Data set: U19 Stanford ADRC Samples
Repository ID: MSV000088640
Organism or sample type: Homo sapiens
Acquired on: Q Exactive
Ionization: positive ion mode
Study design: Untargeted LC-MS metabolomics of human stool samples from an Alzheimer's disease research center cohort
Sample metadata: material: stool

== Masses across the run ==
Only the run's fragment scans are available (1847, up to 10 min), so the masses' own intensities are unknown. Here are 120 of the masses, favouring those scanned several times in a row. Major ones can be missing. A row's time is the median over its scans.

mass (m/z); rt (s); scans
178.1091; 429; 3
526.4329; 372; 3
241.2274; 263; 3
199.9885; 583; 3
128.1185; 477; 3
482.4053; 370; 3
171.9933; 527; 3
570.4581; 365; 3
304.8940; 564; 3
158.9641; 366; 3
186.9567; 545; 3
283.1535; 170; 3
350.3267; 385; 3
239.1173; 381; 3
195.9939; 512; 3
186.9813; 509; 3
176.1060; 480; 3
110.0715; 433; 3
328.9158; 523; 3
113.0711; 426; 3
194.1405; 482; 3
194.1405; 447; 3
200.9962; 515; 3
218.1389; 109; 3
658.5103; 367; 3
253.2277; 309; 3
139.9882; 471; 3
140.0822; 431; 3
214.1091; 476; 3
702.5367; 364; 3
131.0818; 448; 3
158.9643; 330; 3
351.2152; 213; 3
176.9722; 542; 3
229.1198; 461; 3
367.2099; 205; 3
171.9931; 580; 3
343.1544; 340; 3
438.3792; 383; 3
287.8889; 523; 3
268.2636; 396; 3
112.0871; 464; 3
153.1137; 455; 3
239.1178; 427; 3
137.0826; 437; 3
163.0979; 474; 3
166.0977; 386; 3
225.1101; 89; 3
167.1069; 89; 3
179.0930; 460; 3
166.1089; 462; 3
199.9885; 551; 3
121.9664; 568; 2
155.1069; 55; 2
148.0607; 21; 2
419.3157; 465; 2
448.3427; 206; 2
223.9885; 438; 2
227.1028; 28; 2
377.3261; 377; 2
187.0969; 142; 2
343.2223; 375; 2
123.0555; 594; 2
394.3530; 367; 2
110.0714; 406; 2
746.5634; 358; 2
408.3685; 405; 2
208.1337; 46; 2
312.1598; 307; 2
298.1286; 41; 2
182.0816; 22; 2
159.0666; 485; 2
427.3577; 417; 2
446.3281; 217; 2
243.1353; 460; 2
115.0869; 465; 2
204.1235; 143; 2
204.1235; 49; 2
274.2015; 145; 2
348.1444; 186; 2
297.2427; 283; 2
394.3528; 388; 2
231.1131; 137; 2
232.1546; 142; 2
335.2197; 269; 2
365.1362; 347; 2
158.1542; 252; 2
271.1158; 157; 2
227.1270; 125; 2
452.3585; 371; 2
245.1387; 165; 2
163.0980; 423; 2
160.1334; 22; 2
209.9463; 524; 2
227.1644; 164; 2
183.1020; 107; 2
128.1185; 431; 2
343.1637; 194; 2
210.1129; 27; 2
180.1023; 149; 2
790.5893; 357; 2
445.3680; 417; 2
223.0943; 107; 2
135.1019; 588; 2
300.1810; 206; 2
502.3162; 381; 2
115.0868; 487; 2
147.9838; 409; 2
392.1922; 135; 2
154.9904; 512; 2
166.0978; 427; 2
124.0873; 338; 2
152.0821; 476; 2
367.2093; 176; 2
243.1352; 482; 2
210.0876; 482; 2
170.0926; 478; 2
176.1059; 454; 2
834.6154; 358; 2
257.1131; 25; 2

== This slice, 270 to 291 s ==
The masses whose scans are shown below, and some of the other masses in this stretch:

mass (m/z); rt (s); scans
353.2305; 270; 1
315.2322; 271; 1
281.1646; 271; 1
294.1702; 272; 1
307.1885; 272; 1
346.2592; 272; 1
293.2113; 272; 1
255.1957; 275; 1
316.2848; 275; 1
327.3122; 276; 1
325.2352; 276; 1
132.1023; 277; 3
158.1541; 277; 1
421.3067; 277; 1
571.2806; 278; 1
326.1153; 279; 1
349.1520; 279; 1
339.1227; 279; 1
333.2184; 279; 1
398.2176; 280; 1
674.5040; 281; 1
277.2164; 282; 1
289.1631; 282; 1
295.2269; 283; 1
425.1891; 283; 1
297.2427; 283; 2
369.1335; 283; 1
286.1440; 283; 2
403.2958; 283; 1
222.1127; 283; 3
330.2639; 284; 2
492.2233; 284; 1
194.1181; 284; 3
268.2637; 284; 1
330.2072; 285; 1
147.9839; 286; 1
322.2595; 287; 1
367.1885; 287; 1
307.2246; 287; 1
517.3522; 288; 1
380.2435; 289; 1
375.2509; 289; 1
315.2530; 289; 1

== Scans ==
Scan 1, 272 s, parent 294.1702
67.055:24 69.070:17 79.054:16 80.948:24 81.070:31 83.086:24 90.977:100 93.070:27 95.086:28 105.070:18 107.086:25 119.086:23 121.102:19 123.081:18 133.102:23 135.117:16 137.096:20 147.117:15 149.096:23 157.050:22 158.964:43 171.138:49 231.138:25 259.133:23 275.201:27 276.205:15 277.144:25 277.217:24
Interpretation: Best ion formula, uncertain: C16H24NO4+. Estimated probability 0.63.
Peak formulas, by exact mass:
- 67.055 C5H7+
- 69.070 C5H9+
- 79.054 C6H7+
- 81.070 C6H9+
- 83.086 C6H11+
- 93.070 C7H9+
- 95.086 C7H11+
- 105.070 C8H9+
- 107.086 C8H11+
- 119.086 C9H11+
- 121.102 C9H13+
- 123.081 C8H11O+
- 133.102 C10H13+
- 135.117 C10H15+
- 137.096 C9H13O+
- 147.117 C11H15+
- 149.096 C10H13O+
- 157.050 C7H9O4+
- 171.138 C10H19O2+
- 231.138 C15H19O2+ (loss of CH5NO2)
- 259.133 C16H19O3+ (loss of H2O + NH3)
- 277.144 C16H21O4+ (loss of NH3)

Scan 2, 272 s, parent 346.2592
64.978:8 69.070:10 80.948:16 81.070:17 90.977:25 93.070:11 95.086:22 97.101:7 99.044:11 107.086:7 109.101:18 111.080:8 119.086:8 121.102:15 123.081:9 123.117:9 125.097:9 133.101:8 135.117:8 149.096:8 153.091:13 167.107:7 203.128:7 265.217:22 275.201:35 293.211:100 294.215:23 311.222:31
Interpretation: Likely formula C18H32O5 ([M+NH4]+, ion C18H36NO5+). Estimated probability 0.96. Likely class: Fatty Acyls.
Peak formulas, by exact mass:
- 69.070 C5H9+
- 81.070 C6H9+
- 93.070 C7H9+
- 95.086 C7H11+
- 97.101 C7H13+
- 99.044 C5H7O2+
- 107.086 C8H11+
- 109.101 C8H13+
- 111.080 C7H11O+
- 119.086 C9H11+
- 121.102 C9H13+
- 123.081 C8H11O+
- 123.117 C9H15+
- 125.097 C8H13O+
- 133.101 C10H13+
- 135.117 C10H15+
- 149.096 C10H13O+
- 153.091 C9H13O2+
- 167.107 C10H15O2+
- 203.128 C10H19O4+
- 265.217 C17H29O2+
- 275.201 C18H27O2+
- 293.211 C18H29O3+ (loss of 2 H2O + NH3)
- 311.222 C18H31O4+ (loss of H2O + NH3)

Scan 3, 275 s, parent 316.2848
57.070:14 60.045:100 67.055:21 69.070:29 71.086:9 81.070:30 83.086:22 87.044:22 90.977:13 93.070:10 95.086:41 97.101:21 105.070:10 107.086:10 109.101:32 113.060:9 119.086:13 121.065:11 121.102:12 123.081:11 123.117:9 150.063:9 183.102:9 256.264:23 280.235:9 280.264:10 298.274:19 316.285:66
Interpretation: The ion is C18H38NO3+. Estimated probability 0.99.
Peak formulas, by exact mass:
- 57.070 C4H9+
- 60.045 C2H6NO+
- 67.055 C5H7+
- 69.070 C5H9+
- 71.086 C5H11+
- 81.070 C6H9+
- 83.086 C6H11+
- 87.044 C4H7O2+
- 93.070 C7H9+
- 95.086 C7H11+
- 97.101 C7H13+
- 105.070 C8H9+
- 107.086 C8H11+
- 109.101 C8H13+
- 113.060 C6H9O2+
- 119.086 C9H11+
- 121.065 C8H9O+
- 121.102 C9H13+
- 123.081 C8H11O+
- 123.117 C9H15+
- 256.264 C16H34NO+ (loss of C2H4O2)
- 280.264 C18H34NO+ (loss of 2 H2O)
- 298.274 C18H36NO2+ (loss of H2O)
- 316.285 precursor

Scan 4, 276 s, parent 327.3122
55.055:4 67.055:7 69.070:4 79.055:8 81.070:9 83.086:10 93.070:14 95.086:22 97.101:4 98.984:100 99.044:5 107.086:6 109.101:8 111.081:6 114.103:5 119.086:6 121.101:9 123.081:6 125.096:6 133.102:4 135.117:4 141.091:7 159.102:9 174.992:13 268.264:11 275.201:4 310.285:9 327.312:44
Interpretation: Fragments with one fitting formula: 125.096 C8H13O+, 123.081 C8H11O+, 121.101 C9H13+, 119.086 C9H11+, 111.081 C7H11O+, 109.101 C8H13+, 107.086 C8H11+, 95.086 C7H11+, 93.070 C7H9+, 83.086 C6H11+, 81.070 C6H9+, 79.055 C6H7+, 67.055 C5H7+. Formula: undetermined. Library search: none.

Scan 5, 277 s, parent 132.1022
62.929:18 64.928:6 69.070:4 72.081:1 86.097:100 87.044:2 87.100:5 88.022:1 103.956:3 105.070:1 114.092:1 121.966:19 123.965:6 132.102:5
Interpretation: Likely formula C6H13NO2 ([M+H]+, ion C6H14NO2+). Estimated probability 1.00.
Structure candidates for C6H13NO2 [M+H]+, most likely first:
- 34% Leucine, CC(C)CC(N)C(=O)O
- 13% Isoleucine, CCC(C)C(N)C(=O)O
- 53% none of these
Peak formulas, by exact mass:
- 69.070 C5H9+ (loss of CH5NO2)
- 86.097 C5H12N+ (loss of CH2O2)
- 132.102 precursor

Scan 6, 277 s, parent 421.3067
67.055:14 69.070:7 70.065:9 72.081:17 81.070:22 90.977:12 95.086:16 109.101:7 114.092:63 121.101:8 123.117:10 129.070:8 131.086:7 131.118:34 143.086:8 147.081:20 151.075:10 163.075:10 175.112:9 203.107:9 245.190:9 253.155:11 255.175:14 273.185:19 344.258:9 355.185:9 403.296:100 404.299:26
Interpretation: Likely formula C24H40N2O4 ([M+H]+, ion C24H41N2O4+). Estimated probability 0.80.
Peak formulas, by exact mass:
- 67.055 C5H7+
- 69.070 C5H9+
- 70.065 C4H8N+
- 72.081 C4H10N+
- 81.070 C6H9+
- 95.086 C7H11+
- 109.101 C8H13+
- 114.092 C6H12NO+
- 121.101 C9H13+
- 123.117 C9H15+
- 129.070 C10H9+
- 131.086 C10H11+
- 131.118 C6H15N2O+
- 143.086 C11H11+
- 147.081 C10H11O+
- 151.075 C9H11O2+
- 163.075 C10H11O2+
- 175.112 C12H15O+
- 203.107 C13H15O2+
- 245.190 C17H25O+
- 253.155 C13H21N2O3+
- 273.185 C18H25O2+
- 344.258 C22H34NO2+ (loss of C2H7NO2)
- 403.296 C24H39N2O3+ (loss of H2O)

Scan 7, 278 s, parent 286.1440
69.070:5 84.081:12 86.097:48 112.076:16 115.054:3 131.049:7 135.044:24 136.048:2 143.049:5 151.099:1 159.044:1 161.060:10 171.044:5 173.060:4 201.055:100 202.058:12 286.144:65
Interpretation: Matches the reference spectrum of Piperine. Formula C17H19NO3, ion [M+H]+, structure C1CCCN(C(=O)C=CC=Cc2ccc3c(c2)OCO3)C1.
Peak formulas, by exact mass:
- 69.070 C5H9+
- 84.081 C5H10N+ tetrahydropyridinium (piperidine type)
- 86.097 C5H12N+ (*N1CCCCC1)
- 112.076 C6H10NO+ (*C(=O)N1CCCCC1)
- 115.054 C9H7+
- 135.044 C8H7O2+
- 143.049 C10H7O+
- 159.044 C10H7O2+
- 171.044 C11H7O2+
- 173.060 C11H9O2+ (*C=CC=Cc1ccc2c(c1)OCO2)
- 201.055 C12H9O3+ (*C(=O)C=CC=Cc1ccc2c(c1)OCO2)
- 286.144 precursor

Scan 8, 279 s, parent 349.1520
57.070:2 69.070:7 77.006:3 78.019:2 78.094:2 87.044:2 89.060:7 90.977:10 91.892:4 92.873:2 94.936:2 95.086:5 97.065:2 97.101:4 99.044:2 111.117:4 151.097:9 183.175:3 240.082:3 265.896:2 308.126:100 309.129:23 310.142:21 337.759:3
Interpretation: Fragments with one fitting formula: 151.097 C6H15O4+, 89.060 C4H9O2+, 69.070 C5H9+. Formula: undetermined. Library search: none.

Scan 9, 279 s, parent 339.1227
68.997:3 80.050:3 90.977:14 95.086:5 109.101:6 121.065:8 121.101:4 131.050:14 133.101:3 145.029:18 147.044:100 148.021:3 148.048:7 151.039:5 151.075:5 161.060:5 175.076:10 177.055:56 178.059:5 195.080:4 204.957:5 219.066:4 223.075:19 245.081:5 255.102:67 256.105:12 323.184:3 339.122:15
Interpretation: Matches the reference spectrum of Demethoxycurcumin. Formula C20H18O5, ion [M+H]+, structure c1cc(C=CC(=O)CC(=O)C=Cc2ccc(O)c(OC)c2)ccc1O. Regioisomers cannot be ruled out by MS2.
Peak formulas, by exact mass:
- 121.065 C8H9O+ (*C=Cc1ccc(O)cc1)
- 131.050 C9H7O+
- 145.029 C9H5O2+
- 147.044 C9H7O2+ coumaroyl acylium
- 151.039 C8H7O3+
- 151.075 C9H11O2+
- 161.060 C10H9O2+ (*CC(=O)C=Cc1ccc(O)cc1)
- 175.076 C11H11O2+
- 177.055 C10H9O3+ feruloyl acylium
- 195.080 C14H11O+
- 219.066 C12H11O4+ (*C(=O)CC(=O)C=Cc1ccc(O)c(OC)c1)
- 223.075 C15H11O2+
- 245.081 C14H13O4+ (*C=CC(=O)CC(=O)C=Cc1ccc(O)c(OC)c1)
- 255.102 C16H15O3+ (loss of C4H4O2)
- 339.122 precursor

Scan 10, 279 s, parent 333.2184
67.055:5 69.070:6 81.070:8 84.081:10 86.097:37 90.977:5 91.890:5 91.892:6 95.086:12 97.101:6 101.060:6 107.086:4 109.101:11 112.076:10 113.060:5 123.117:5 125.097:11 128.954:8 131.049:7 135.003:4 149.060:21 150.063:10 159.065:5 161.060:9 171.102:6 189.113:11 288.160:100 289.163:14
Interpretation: Losses from the precursor: C2H7N to 288.160. Fragments with one fitting formula: 171.102 C9H15O3+, 125.097 C8H13O+, 112.076 C6H10NO+, 109.101 C8H13+, 101.060 C5H9O2+, 97.101 C7H13+, 95.086 C7H11+, 86.097 C5H12N+, 84.081 C5H10N+, 81.070 C6H9+, 69.070 C5H9+. Possible markers: 86.097 (leucine or isoleucine immonium). Candidate ion formulas, none certain: C19H29N2O3+ 0.10. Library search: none.

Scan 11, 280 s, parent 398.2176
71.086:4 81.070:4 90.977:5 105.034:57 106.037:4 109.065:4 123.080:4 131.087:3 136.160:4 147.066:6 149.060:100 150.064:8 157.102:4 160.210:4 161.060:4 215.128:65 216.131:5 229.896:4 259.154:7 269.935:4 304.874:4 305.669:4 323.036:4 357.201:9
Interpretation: Likely formula C20H28O7 ([M+NH4]+, ion C20H32NO7+). Estimated probability 0.97. Likely class: Benzene and substituted derivatives.
Structure candidates for C20H28O7 [M+NH4]+, most likely first:
- 14% O=C(O)CCCCCCCC(=O)OCCOCCOC(=O)c1ccccc1 (in silico)
- 86% none of these
Peak formulas, by exact mass:
- 71.086 C5H11+
- 105.034 C7H5O+
- 123.080 C8H11O+
- 147.066 C6H11O4+
- 149.060 C9H9O2+
- 157.102 C12H13+
- 215.128 C11H19O4+
- 259.154 C13H23O5+

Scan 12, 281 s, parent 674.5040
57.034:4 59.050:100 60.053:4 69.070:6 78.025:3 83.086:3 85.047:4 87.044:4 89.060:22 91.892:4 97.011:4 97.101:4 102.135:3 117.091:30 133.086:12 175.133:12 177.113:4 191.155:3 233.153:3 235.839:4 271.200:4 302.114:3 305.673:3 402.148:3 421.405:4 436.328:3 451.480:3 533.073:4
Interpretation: Likely PPG (11), CC(O)COC(C)COC(C)COC(C)COC(C)COC(C)COC(C)COC(C)COC(C)COC(C)COC(C)CO (C33H68O12, [M+NH4]+). Estimated probability 0.86. Likely class: Organooxygen compounds.
Structure candidates for C33H68O12 [M+NH4]+, most likely first:
- 86% PPG (11), CC(O)COC(C)COC(C)COC(C)COC(C)COC(C)COC(C)COC(C)COC(C)COC(C)COC(C)CO
- 14% none of these
Peak formulas, by exact mass:
- 57.034 C3H5O+
- 59.050 C3H7O+
- 69.070 C5H9+
- 87.044 C4H7O2+
- 89.060 C4H9O2+ (*COC(C)CO)
- 97.101 C7H13+
- 117.091 C6H13O2+
- 133.086 C6H13O3+
- 175.133 C9H19O3+
- 177.113 C8H17O4+

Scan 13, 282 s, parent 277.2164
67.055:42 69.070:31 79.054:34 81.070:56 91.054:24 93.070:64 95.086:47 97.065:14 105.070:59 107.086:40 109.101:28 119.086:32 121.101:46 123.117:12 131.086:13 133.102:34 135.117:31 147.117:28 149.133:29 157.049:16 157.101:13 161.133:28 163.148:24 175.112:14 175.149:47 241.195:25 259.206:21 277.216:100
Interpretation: The ion is C18H29O2+. Estimated probability 1.00.
Peak formulas, by exact mass:
- 67.055 C5H7+
- 69.070 C5H9+
- 79.054 C6H7+
- 81.070 C6H9+
- 91.054 C7H7+
- 93.070 C7H9+
- 95.086 C7H11+
- 97.065 C6H9O+
- 105.070 C8H9+
- 107.086 C8H11+
- 109.101 C8H13+
- 119.086 C9H11+
- 121.101 C9H13+
- 123.117 C9H15+
- 131.086 C10H11+
- 133.102 C10H13+
- 135.117 C10H15+
- 147.117 C11H15+
- 149.133 C11H17+
- 161.133 C12H17+
- 163.148 C12H19+
- 175.112 C12H15O+
- 175.149 C13H19+
- 241.195 C18H25+ (loss of 2 H2O)
- 259.206 C18H27O+ (loss of H2O)
- 277.216 precursor

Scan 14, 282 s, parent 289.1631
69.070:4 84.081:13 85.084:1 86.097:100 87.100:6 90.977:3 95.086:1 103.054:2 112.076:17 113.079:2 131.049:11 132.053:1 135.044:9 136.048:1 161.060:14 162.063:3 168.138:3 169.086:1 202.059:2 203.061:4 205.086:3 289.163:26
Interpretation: Tentatively Piperanine, O=C(C=CCCc1ccc2c(c1)OCO2)N1CCCCC1 or a related isomer (C17H21NO3, [M+H]+). Estimated probability 0.56. Likely class: Benzodioxoles. The selected precursor is its M+1 isotope peak.

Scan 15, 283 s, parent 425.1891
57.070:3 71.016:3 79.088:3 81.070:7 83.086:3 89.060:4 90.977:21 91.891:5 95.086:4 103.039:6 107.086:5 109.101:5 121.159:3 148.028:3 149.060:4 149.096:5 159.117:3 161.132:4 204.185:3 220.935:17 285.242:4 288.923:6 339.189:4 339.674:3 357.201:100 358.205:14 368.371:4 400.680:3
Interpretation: Fragments with one fitting formula: 149.096 C10H13O+, 109.101 C8H13+, 103.039 C4H7O3+, 81.070 C6H9+. Formula: undetermined. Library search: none.

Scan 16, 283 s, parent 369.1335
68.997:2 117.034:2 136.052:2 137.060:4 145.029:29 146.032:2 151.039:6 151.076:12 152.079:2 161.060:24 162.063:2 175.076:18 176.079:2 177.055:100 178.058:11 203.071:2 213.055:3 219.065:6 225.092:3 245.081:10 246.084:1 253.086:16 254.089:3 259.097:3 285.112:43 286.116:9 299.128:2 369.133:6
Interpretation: C21H20O6, seen as [M+H]+. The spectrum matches curcumin, c1cc(C=CC(=O)CC(=O)C=Cc2ccc(O)c(OC)c2)cc(OC)c1O (MSI level 2). The isomer COc1cc(C=CC(=O)C=C(O)C=Cc2ccc(O)c(OC)c2)ccc1O fits about as well. Class: Phenylpropanoids and polyketides / Diarylheptanoids.
Peak formulas, by exact mass:
- 137.060 C8H9O2+
- 145.029 C9H5O2+
- 151.039 C8H7O3+
- 151.076 C9H11O2+
- 161.060 C10H9O2+
- 175.076 C11H11O2+
- 177.055 C10H9O3+
- 203.071 C12H11O3+
- 213.055 C13H9O3+
- 219.065 C12H11O4+
- 245.081 C14H13O4+
- 253.086 C16H13O3+
- 259.097 C15H15O4+
- 285.112 C17H17O4+ (loss of C4H4O2)
- 299.128 C18H19O4+ (loss of C3H2O2)
- 369.133 precursor

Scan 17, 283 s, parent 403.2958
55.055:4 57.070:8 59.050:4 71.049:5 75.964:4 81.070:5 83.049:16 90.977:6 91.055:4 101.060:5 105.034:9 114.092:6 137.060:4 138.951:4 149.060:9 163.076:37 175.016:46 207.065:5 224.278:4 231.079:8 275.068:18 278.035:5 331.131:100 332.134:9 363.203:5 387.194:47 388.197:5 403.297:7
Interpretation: Best ion formula, uncertain: C24H39N2O3+. Another ion of the same compound would help confirm this. Some main peaks are unassigned, so the spectrum may be mixed.

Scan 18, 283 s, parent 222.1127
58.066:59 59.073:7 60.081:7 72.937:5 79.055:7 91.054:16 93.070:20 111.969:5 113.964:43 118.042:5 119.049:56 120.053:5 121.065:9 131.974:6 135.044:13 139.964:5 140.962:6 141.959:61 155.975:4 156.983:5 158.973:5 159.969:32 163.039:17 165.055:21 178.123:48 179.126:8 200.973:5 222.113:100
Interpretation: Best ion formula, uncertain: C12H16NO3+. Estimated probability 0.85.
Peak formulas, by exact mass:
- 58.066 C3H8N+
- 60.081 C3H10N+
- 79.055 C6H7+
- 91.054 C7H7+
- 93.070 C7H9+
- 119.049 C8H7O+
- 121.065 C8H9O+
- 135.044 C8H7O2+ (loss of C4H9NO)
- 163.039 C9H7O3+ (loss of C3H9N)
- 165.055 C9H9O3+ (loss of C3H7N)
- 178.123 C11H16NO+ (loss of CO2)
- 222.113 precursor

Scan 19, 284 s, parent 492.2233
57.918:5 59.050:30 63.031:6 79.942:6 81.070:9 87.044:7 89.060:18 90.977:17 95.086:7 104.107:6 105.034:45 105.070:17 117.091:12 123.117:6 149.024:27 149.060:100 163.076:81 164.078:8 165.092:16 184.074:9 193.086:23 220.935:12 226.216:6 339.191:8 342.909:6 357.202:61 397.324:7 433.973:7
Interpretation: Best ion formula, uncertain: C25H34NO9+. Estimated probability 0.51.
Structure candidates for C25H30O9 [M+NH4]+, most likely first:
- 19% O=C(OCCOCCOCCOCCOCCOC(=O)c1ccccc1)C(=O)c1ccccc1
- 81% none of these
Peak formulas, by exact mass:
- 59.050 C3H7O+
- 81.070 C6H9+
- 87.044 C4H7O2+
- 89.060 C4H9O2+
- 95.086 C7H11+
- 105.034 C7H5O+
- 105.070 C8H9+
- 117.091 C6H13O2+
- 123.117 C9H15+
- 149.024 C8H5O3+
- 149.060 C9H9O2+
- 163.076 C10H11O2+
- 165.092 C10H13O2+
- 193.086 C11H13O3+
- 226.216 C14H28NO+

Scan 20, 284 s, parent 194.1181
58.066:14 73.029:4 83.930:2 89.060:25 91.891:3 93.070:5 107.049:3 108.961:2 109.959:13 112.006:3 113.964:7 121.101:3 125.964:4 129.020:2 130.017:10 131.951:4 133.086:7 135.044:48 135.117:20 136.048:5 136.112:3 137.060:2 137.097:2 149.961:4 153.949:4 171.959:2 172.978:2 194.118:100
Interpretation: Best ion formula, uncertain: C11H16NO2+. Estimated probability 0.66.
Structure candidates for C11H16NO2 [M]+, most likely first:
- 29% (3-carboxyphenyl)methyl-trimethylazanium, C[N+](C)(C)Cc1cccc(C(=O)O)c1
- 5% (4-carboxyphenyl)methyl-trimethylazanium, C[N+](C)(C)Cc1ccc(C(=O)O)cc1
- 66% none of these
Peak formulas, by exact mass:
- 58.066 C3H8N+
- 73.029 C3H5O2+
- 93.070 C7H9+
- 107.049 C7H7O+ (loss of C4H9NO)
- 121.101 C9H13+ (loss of C2H3NO2)
- 135.044 C8H7O2+ (loss of C3H9N)
- 135.117 C10H15+ (loss of CHNO2)
- 136.112 C9H14N+ (loss of C2H2O2)
- 137.060 C8H9O2+ (loss of C3H7N)
- 137.097 C9H13O+ (loss of C2H3NO)
- 194.118 precursor

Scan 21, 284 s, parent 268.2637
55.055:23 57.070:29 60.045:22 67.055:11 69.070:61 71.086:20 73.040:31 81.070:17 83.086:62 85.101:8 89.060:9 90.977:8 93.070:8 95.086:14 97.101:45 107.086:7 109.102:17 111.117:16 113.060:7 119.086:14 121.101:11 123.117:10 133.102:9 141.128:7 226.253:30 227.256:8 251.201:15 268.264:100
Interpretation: The ion is C17H34NO+. A better scan would help confirm this. Estimated probability 0.98.
Structure candidates for C17H33NO [M+H]+, most likely first:
- 11% N-[(E)-pentadec-2-enyl]acetamide, CCCCCCCCCCCCC=CCNC(C)=O
- 89% none of these
Peak formulas, by exact mass:
- 55.055 C4H7+
- 57.070 C4H9+
- 60.045 C2H6NO+
- 67.055 C5H7+
- 69.070 C5H9+
- 71.086 C5H11+
- 81.070 C6H9+
- 83.086 C6H11+
- 85.101 C6H13+
- 93.070 C7H9+
- 95.086 C7H11+
- 97.101 C7H13+
- 107.086 C8H11+
- 109.102 C8H13+
- 111.117 C8H15+
- 119.086 C9H11+
- 121.101 C9H13+
- 123.117 C9H15+
- 133.102 C10H13+
- 141.128 C9H17O+
- 226.253 C15H32N+ (loss of C2H2O)
- 268.264 precursor

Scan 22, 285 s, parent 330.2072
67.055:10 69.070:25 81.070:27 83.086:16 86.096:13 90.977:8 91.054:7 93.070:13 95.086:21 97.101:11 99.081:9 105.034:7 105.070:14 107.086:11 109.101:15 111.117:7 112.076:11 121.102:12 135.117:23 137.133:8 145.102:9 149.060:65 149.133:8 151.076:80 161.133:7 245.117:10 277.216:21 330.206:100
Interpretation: Best ion formula, uncertain: C20H28NO3+. Estimated probability 0.87.
Peak formulas, by exact mass:
- 67.055 C5H7+
- 69.070 C5H9+
- 81.070 C6H9+
- 83.086 C6H11+
- 86.096 C5H12N+
- 91.054 C7H7+
- 93.070 C7H9+
- 95.086 C7H11+
- 97.101 C7H13+
- 99.081 C6H11O+
- 105.034 C7H5O+
- 105.070 C8H9+
- 107.086 C8H11+
- 109.101 C8H13+
- 111.117 C8H15+
- 112.076 C6H10NO+
- 121.102 C9H13+
- 135.117 C10H15+
- 137.133 C10H17+
- 145.102 C11H13+
- 149.060 C9H9O2+
- 149.133 C11H17+
- 151.076 C9H11O2+
- 161.133 C12H17+
- 245.117 C15H17O3+ (loss of C5H11N)
- 330.206 precursor

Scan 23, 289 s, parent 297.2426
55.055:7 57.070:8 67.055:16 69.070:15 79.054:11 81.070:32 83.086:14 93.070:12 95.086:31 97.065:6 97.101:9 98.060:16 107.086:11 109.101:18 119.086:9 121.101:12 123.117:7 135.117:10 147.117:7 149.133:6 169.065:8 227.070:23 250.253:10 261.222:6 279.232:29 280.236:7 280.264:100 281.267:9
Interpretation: The ion is C18H33O3+. Estimated probability 1.00.
Peak formulas, by exact mass:
- 55.055 C4H7+
- 57.070 C4H9+
- 67.055 C5H7+
- 69.070 C5H9+
- 79.054 C6H7+
- 81.070 C6H9+
- 83.086 C6H11+
- 93.070 C7H9+
- 95.086 C7H11+
- 97.065 C6H9O+
- 97.101 C7H13+
- 107.086 C8H11+
- 109.101 C8H13+
- 119.086 C9H11+
- 121.101 C9H13+
- 123.117 C9H15+
- 135.117 C10H15+
- 147.117 C11H15+
- 149.133 C11H17+
- 261.222 C18H29O+ (loss of 2 H2O)
- 279.232 C18H31O2+ (loss of H2O)

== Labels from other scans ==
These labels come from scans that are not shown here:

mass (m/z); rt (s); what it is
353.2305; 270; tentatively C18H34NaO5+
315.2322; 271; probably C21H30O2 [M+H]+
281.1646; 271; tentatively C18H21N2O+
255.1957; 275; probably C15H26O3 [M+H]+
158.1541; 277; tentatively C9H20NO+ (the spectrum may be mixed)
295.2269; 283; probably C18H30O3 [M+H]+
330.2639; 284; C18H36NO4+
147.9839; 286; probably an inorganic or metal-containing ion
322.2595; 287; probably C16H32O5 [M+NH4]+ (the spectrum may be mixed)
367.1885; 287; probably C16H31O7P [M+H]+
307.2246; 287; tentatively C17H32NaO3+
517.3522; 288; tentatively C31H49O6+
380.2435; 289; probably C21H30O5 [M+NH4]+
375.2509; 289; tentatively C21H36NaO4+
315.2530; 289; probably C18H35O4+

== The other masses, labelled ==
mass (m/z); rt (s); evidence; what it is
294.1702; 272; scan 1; tentatively C16H24NO4+
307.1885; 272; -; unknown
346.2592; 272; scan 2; probably C18H32O5 [M+NH4]+
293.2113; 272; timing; probably [M+H-2H2O]+ of the molecule that gives 346.2592 (C18H32O5)
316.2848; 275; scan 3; C18H38NO3+
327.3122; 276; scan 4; unknown
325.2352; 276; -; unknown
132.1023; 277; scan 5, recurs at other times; probably C6H13NO2 [M+H]+ (perhaps background, or a peak's tail)
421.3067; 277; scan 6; probably C24H40N2O4 [M+H]+
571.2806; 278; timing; probably [2M+H]+ of the molecule that gives 286.1440 (putatively Piperine)
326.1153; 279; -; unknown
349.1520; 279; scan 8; unknown
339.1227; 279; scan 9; putatively Demethoxycurcumin, C20H18O5 [M+H]+
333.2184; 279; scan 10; unknown
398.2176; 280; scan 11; probably C20H28O7 [M+NH4]+
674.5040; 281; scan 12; likely PPG (11), C33H68O12 [M+NH4]+, usually a lab contaminant
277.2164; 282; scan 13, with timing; probably [M+H-H2O]+ of the molecule that gives 295.2269 (C18H30O3)
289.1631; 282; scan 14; perhaps an isotope peak of C17H22NO3+
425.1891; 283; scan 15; unknown
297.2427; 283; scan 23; C18H33O3+
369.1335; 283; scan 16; putatively curcumin or an isomer, C21H20O6 [M+H]+
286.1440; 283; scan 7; putatively Piperine, C17H19NO3 [M+H]+
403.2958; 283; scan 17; tentatively C24H39N2O3+ (the spectrum may be mixed)
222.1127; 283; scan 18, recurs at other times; tentatively C12H16NO3+ (perhaps background, or a peak's tail)
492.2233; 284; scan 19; tentatively C25H34NO9+
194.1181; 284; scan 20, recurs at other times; tentatively C11H16NO2+ (perhaps background, or a peak's tail)
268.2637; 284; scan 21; probably C17H34NO+
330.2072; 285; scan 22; tentatively C20H28NO3+

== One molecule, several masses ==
- At 272 s, 2 masses probably come from one molecule, C18H32O5: 346.2592 [M+NH4]+ and 293.2113 [M+H-2H2O]+.
- At 283 s, 2 masses probably come from one molecule, C18H30O3: 295.2269 [M+H]+ and 277.2164 [M+H-H2O]+.
- At 283 s, 2 masses probably come from one molecule, putatively Piperine (C17H19NO3): 286.1440 [M+H]+ and 571.2806 [2M+H]+.